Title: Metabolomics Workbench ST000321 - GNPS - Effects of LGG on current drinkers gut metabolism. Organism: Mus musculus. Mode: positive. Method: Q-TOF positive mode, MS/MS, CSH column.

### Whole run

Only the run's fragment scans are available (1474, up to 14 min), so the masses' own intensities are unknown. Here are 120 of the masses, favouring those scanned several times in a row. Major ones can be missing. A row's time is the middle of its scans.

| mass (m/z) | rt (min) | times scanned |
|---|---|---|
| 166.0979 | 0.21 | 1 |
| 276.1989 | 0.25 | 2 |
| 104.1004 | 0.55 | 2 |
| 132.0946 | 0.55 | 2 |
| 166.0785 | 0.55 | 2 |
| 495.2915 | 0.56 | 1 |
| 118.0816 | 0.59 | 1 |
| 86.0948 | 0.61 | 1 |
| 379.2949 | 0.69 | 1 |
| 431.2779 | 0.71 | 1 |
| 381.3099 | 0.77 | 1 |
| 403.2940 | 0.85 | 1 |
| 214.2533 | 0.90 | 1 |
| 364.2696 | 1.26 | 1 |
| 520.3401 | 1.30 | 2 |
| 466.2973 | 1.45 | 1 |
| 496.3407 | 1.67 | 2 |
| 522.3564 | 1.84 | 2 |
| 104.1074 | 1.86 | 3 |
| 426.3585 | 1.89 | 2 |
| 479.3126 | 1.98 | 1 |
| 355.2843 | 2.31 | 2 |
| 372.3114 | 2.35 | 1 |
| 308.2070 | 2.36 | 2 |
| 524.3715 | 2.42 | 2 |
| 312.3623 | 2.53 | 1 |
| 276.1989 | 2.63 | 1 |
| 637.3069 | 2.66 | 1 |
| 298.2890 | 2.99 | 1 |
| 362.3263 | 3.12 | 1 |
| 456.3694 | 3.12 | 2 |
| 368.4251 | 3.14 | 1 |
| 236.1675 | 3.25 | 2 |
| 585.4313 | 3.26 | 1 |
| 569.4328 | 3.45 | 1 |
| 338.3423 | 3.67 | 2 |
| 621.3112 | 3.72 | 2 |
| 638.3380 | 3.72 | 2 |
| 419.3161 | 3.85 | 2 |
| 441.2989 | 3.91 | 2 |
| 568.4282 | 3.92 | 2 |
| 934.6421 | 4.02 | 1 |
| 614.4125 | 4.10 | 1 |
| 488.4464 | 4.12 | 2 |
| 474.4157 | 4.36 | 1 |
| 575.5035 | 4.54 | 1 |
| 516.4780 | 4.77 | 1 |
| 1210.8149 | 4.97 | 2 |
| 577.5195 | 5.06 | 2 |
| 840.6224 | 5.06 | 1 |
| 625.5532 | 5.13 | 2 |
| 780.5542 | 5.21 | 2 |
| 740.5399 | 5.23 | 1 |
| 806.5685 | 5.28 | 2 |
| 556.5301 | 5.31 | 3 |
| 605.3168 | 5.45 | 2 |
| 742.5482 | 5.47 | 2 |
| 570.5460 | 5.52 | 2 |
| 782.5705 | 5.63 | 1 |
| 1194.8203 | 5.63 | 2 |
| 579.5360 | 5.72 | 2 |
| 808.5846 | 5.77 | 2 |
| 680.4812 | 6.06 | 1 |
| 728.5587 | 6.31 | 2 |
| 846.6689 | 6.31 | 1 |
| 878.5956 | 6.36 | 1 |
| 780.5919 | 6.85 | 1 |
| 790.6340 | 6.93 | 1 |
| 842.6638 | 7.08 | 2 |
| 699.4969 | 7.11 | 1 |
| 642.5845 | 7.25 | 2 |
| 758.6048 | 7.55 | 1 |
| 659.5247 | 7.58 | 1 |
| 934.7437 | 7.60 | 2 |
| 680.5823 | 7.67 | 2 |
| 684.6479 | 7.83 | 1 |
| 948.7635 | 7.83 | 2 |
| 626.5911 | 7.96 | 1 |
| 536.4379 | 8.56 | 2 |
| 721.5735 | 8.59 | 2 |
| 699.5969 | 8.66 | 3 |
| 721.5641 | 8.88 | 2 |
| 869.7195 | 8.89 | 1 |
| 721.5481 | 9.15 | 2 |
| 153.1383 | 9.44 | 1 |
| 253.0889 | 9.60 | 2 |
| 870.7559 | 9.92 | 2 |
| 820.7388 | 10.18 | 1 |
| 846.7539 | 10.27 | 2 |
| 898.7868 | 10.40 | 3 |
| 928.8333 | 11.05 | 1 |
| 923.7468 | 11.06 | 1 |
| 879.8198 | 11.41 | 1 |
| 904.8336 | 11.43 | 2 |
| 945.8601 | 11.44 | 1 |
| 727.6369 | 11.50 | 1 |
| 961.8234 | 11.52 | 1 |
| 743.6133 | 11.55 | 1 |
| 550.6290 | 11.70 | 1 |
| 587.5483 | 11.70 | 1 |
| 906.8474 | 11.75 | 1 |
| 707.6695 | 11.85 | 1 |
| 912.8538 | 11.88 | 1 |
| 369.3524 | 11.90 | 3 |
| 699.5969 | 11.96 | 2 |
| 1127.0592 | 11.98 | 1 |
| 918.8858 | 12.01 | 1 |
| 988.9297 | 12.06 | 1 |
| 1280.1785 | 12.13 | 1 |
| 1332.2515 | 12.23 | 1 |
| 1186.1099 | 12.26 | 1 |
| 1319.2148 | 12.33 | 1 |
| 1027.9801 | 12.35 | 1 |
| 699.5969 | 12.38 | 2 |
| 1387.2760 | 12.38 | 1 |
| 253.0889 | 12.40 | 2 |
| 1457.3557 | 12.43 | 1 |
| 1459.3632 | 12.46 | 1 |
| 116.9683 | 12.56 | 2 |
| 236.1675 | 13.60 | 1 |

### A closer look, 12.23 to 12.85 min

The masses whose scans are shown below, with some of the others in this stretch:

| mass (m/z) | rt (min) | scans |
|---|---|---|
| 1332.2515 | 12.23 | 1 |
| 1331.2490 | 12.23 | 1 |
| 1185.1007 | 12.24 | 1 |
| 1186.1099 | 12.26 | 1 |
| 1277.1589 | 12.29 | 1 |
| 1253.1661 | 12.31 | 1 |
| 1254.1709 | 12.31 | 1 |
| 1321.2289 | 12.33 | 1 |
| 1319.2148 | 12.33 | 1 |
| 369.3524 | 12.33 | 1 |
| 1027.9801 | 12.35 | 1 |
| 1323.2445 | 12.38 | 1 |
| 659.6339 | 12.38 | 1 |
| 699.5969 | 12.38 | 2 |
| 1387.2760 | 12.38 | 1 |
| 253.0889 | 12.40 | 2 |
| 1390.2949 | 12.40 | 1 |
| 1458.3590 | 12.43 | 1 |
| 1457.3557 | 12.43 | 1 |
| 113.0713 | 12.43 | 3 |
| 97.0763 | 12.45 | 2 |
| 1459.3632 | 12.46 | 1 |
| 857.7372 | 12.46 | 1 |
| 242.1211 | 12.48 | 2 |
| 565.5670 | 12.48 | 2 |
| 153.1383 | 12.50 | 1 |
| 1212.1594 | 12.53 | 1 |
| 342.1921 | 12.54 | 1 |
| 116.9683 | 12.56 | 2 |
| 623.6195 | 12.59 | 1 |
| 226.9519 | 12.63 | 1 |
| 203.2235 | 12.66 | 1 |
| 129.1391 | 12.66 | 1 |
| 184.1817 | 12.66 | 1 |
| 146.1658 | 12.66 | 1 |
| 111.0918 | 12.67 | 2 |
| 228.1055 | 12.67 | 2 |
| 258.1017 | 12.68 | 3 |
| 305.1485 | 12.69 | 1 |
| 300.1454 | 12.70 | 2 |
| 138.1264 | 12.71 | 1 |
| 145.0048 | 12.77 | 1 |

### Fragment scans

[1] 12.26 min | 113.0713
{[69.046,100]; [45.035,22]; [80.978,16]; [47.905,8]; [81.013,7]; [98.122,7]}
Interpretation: Best ion formula, uncertain: C5H9N2O+. This scan alone may not settle the call.

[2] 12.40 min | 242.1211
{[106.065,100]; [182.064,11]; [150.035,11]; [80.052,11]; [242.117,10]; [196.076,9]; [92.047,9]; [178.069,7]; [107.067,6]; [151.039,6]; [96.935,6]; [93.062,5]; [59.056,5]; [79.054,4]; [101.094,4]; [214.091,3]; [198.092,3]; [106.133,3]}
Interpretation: Best ion formula, uncertain: C12H20NO2S+.
Annotated peaks:
- 182.064: C9H12NOS+
- 106.065: C7H8N+

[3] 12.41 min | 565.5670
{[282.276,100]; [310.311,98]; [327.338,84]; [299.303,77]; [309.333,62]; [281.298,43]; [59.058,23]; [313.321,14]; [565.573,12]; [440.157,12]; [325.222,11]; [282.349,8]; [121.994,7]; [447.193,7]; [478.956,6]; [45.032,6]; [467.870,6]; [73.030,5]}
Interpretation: C36H73N2O2+; most likely C36H72N2O2 as [M+H]+. No structure assigned. Some main peaks are unassigned, so the spectrum may be mixed.

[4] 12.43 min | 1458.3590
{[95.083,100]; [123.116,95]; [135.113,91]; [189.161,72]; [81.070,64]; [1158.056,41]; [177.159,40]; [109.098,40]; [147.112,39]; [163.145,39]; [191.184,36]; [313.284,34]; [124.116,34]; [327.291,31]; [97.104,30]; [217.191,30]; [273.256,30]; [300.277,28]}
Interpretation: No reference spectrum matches. Formula: undetermined. Fragments with one fitting formula: 147.112 C6H15N2O2+, 81.070 C6H9+.

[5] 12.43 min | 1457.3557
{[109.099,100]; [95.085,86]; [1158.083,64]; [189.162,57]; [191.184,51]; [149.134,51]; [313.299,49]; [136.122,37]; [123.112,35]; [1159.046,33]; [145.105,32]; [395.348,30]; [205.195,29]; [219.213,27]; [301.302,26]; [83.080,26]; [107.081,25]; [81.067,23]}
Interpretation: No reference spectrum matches. Formula: undetermined. Fragments with one fitting formula: 107.081 C3H11N2O2+, 95.085 C7H11+.

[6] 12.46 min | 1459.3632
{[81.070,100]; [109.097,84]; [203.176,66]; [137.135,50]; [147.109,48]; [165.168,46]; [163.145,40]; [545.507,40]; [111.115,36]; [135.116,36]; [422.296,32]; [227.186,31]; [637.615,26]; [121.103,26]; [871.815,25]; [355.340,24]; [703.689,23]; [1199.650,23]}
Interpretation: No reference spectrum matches. Formula: undetermined. Fragments with one fitting formula: 135.116 C10H15+, 81.070 C6H9+.

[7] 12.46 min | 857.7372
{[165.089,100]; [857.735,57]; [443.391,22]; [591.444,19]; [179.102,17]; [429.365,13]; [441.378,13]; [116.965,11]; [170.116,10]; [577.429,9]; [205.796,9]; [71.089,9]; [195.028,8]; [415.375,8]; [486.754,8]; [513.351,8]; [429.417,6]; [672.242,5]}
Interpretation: Best ion formula, uncertain: C58H97O4+. This scan alone may not settle the call.

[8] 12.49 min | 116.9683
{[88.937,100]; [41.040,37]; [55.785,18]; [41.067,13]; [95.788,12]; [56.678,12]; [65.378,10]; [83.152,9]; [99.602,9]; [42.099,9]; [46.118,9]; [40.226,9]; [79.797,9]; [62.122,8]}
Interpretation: Likely inorganic or metal-containing ion. This scan alone may not settle the call.

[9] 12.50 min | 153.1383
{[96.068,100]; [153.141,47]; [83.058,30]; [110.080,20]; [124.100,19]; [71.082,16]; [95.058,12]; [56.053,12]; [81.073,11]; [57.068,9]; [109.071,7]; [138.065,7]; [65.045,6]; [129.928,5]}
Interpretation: Best ion formula, uncertain: C9H17N2+.

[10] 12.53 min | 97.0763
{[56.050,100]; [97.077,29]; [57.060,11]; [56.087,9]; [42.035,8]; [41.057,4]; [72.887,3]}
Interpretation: The ion is C5H9N2+. This scan alone may not settle the call.
Annotated peaks:
- 97.077: precursor
- 56.050: C3H6N+

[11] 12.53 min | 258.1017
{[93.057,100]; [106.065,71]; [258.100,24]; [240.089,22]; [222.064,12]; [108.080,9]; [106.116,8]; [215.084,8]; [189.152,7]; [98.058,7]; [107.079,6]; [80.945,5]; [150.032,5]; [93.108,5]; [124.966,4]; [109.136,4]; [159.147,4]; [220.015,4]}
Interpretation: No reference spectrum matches. Formula: undetermined. Losses from the precursor: H2O to 240.089. Fragments with one fitting formula: 106.065 C7H8N+.

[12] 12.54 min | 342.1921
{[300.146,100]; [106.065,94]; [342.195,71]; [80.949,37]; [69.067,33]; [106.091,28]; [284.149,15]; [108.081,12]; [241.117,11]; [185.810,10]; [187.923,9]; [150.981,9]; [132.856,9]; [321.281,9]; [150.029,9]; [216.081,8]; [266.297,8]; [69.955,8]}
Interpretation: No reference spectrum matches. Formula: undetermined. Fragments with one fitting formula: 150.029 C6H4N3O2+, 108.081 C7H10N+, 106.065 C7H8N+.

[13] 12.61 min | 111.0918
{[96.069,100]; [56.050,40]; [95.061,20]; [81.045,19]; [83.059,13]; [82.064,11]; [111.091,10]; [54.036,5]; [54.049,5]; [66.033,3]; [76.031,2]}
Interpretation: The ion is C6H11N2+. Class: Azoles.
Annotated peaks:
- 111.091: precursor
- 95.061: C5H7N2+
- 83.059: C4H7N2+
- 82.064: C5H8N+
- 81.045: C4H5N2+
- 56.050: C3H6N+

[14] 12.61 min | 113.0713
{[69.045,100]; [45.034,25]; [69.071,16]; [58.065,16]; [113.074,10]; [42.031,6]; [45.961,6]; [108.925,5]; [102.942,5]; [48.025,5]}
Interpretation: [M+H]+ of C5H8N2O; a weak lead is OCCn1ccnc1 or something close to it.
Candidates for C5H8N2O [M+H]+, with the chance of each:
- OCCn1ccnc1 42%
- other 58%
Annotated peaks:
- 69.045: C3H5N2+
- 58.065: C3H8N+
- 45.034: C2H5O+

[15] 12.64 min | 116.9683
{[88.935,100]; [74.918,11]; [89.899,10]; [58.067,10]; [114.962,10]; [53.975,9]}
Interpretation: Likely inorganic or metal-containing ion.

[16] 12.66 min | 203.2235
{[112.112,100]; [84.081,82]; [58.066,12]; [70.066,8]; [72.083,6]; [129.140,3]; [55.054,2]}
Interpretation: Spermine, C10H26N4, [M+H]+, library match (level 2). SMILES NCCCNCCCCNCCCN.
Annotated peaks:
- 84.081: C5H10N+
- 70.066: C4H8N+

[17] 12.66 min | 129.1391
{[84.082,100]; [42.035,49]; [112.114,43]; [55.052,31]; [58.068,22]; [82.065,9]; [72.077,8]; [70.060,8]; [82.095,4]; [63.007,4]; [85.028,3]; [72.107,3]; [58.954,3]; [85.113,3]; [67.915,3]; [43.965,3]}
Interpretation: The ion is C7H17N2+. This scan alone may not settle the call.

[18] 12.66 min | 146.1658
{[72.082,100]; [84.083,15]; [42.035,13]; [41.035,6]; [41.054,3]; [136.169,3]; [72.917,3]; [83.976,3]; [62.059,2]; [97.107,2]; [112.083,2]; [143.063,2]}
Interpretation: The ion is C7H20N3+. This scan alone may not settle the call.

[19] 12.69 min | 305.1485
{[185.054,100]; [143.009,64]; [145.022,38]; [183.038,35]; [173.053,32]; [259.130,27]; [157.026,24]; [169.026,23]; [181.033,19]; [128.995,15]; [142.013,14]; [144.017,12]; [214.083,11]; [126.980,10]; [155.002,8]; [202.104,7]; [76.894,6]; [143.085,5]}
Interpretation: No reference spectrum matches. Formula: undetermined. Losses from the precursor: C3H9NO2 to 214.083. Fragments with one fitting formula: 143.085 C11H11+, 142.013 C5H4NO4+.

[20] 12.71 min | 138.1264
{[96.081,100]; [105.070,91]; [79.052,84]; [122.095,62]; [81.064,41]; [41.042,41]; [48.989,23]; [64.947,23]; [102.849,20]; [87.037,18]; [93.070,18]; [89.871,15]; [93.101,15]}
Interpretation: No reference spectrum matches. Formula: undetermined. Losses from the precursor: C3H9N to 79.052. Fragments with one fitting formula: 96.081 C6H10N+, 93.070 C7H9+.

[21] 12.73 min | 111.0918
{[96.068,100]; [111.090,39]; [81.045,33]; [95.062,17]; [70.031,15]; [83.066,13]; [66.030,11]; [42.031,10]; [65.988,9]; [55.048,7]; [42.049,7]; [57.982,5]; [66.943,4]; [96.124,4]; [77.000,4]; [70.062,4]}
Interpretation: The ion is C6H11N2+.
Annotated peaks:
- 81.045: C4H5N2+

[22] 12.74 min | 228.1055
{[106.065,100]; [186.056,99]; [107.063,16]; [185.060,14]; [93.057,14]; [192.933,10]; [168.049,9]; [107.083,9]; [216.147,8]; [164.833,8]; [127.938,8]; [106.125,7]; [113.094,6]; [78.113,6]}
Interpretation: Best ion formula, uncertain: C11H18NO2S+. The call may need more than this one scan. Some main peaks are unassigned, so the spectrum may be mixed.

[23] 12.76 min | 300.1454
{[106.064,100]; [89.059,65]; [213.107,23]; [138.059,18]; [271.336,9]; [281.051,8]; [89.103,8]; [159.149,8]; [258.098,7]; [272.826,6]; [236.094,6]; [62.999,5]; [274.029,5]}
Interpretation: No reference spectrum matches. Formula candidates: C14H22NO6+, score 0.39. Fragments with one fitting formula: 106.064 C7H8N+, 89.059 C4H9O2+.

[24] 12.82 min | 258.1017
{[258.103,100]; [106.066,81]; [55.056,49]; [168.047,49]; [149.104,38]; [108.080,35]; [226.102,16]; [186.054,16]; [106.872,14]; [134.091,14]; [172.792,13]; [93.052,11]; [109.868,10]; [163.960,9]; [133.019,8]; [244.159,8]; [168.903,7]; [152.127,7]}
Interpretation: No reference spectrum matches. Formula: undetermined. Fragments with one fitting formula: 106.066 C7H8N+.

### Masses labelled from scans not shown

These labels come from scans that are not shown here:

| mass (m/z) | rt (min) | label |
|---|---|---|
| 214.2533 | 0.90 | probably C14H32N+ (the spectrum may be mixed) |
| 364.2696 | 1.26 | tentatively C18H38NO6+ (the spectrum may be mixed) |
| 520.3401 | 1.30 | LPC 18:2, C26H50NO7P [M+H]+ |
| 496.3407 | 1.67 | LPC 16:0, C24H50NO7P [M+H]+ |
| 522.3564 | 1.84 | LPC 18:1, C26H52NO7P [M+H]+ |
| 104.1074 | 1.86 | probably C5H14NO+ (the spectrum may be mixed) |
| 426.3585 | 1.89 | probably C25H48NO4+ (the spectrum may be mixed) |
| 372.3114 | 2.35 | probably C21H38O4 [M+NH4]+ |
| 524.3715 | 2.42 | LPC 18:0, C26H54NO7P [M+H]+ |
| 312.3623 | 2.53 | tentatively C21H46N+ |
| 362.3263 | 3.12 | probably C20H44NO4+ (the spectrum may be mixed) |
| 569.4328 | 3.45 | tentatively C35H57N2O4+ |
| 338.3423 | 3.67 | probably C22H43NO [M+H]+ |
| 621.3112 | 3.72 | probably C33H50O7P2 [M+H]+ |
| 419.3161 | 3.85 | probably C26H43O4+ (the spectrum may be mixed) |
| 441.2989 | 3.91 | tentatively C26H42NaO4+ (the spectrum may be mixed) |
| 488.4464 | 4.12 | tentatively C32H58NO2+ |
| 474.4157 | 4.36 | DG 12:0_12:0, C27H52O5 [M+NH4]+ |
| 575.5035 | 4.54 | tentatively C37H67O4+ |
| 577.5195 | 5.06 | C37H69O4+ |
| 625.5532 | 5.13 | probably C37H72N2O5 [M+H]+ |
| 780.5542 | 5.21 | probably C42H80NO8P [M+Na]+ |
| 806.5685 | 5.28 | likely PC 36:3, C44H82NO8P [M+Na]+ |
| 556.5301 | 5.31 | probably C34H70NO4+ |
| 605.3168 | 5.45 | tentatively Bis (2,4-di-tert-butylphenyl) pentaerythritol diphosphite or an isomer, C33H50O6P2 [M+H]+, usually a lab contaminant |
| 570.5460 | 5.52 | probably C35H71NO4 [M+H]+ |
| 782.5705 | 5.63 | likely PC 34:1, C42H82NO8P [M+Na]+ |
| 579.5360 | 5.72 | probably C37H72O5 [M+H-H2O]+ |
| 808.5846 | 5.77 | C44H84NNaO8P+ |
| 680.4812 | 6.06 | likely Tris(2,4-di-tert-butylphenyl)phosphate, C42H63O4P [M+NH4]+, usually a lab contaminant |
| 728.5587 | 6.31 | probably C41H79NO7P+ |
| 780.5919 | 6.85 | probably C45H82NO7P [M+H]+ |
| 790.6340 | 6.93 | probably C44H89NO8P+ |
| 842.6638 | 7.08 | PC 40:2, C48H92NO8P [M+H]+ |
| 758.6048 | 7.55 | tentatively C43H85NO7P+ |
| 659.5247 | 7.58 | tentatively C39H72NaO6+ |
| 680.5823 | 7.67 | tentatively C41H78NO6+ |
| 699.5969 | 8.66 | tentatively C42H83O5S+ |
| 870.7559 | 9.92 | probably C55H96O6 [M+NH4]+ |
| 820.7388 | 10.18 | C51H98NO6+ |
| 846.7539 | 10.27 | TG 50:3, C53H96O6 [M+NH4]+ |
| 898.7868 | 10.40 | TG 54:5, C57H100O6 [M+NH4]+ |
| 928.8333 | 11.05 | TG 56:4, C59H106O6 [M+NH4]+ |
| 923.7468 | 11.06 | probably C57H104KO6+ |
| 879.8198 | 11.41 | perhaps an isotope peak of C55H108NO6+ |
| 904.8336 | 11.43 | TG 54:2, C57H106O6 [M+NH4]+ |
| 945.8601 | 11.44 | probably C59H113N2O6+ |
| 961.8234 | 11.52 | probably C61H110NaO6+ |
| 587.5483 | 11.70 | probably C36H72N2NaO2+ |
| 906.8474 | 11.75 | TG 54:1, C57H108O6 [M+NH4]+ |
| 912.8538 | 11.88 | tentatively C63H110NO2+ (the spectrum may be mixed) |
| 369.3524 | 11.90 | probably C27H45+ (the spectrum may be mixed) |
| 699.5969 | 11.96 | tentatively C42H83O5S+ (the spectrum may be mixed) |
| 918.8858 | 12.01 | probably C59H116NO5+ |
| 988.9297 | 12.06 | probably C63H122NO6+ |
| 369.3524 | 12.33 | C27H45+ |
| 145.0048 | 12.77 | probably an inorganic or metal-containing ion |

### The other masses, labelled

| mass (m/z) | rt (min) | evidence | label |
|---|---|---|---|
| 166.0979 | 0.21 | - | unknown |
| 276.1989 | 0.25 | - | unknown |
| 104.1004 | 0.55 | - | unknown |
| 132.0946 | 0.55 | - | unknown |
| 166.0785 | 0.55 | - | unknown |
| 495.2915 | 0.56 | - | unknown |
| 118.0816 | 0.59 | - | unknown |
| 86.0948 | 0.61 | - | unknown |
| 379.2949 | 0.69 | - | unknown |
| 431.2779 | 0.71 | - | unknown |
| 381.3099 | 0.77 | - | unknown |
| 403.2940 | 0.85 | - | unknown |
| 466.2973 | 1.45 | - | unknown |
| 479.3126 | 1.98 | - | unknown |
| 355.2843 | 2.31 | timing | probably [M+H]+ of the molecule that gives 372.3114 (C21H38O4) |
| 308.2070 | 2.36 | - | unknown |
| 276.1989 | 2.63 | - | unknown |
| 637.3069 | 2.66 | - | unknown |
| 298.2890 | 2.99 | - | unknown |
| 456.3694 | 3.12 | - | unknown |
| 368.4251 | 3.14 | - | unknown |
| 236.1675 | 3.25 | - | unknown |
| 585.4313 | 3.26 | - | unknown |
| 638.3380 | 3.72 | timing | probably [M+NH4]+ of the molecule that gives 621.3112 (C33H50O7P2) |
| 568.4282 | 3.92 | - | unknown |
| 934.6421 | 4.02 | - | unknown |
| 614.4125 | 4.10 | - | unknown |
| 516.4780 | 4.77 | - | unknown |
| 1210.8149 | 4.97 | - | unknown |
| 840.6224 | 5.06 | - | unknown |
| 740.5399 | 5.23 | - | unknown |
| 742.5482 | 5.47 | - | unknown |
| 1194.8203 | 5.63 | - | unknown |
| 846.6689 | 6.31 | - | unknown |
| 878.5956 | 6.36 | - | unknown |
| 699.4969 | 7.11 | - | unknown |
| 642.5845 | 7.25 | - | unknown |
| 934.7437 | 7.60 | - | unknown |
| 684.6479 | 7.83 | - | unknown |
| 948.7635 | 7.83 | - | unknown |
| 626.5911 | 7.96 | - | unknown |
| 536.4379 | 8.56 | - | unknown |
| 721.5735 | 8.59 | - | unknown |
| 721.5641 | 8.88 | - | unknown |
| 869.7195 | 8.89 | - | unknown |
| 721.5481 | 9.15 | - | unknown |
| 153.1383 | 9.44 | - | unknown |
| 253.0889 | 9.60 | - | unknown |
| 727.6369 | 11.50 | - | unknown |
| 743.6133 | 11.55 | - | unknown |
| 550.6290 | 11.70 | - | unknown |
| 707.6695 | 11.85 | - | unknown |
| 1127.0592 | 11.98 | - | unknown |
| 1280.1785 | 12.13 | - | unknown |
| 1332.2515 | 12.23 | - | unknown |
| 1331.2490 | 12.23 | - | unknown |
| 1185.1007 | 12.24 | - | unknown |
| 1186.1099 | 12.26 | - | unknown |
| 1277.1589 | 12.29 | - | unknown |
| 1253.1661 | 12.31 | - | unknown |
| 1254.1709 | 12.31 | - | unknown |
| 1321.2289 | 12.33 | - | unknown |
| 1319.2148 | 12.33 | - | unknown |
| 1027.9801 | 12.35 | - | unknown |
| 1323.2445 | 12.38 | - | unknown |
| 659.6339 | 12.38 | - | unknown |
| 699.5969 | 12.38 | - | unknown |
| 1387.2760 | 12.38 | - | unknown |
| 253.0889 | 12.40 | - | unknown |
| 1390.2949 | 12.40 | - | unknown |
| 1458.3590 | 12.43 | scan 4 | unknown |
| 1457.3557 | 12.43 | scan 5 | unknown |
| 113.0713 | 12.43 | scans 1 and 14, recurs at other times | tentatively OCCn1ccnc1 or an isomer, C5H8N2O [M+H]+ (perhaps background, or a peak's tail) |
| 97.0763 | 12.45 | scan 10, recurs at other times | probably C5H9N2+ (perhaps background, or a peak's tail) |
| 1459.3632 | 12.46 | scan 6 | unknown |
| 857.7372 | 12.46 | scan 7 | tentatively C58H97O4+ |
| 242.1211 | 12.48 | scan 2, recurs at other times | tentatively C12H20NO2S+ (perhaps background, or a peak's tail) |
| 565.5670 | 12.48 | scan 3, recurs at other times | probably C36H72N2O2 [M+H]+ (the spectrum may be mixed) (perhaps background, or a peak's tail) |
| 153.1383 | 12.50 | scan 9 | tentatively C9H17N2+ |
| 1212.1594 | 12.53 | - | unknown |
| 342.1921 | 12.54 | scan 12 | unknown |
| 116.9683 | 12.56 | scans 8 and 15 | probably an inorganic or metal-containing ion |
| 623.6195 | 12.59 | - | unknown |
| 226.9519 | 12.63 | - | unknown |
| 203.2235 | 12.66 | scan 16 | putatively Spermine, C10H26N4 [M+H]+ |
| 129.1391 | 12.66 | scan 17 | probably C7H17N2+ |
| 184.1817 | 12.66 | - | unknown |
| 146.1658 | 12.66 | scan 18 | probably C7H20N3+ |
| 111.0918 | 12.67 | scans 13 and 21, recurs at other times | C6H11N2+ (perhaps background, or a peak's tail) |
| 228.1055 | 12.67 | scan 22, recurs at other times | tentatively C11H18NO2S+ (the spectrum may be mixed) (perhaps background, or a peak's tail) |
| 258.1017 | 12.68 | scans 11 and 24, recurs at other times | unknown (perhaps background, or a peak's tail) |
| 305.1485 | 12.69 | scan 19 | unknown |
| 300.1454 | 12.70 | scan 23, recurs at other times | unknown (perhaps background, or a peak's tail) |
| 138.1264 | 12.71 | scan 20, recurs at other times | unknown (perhaps background, or a peak's tail) |
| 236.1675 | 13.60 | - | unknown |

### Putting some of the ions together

- At 2.35 min, 2 masses probably come from one molecule, C21H38O4: 372.3114 [M+NH4]+ and 355.2843 [M+H]+.
- At 3.72 min, 2 masses probably come from one molecule, C33H50O7P2: 621.3112 [M+H]+ and 638.3380 [M+NH4]+.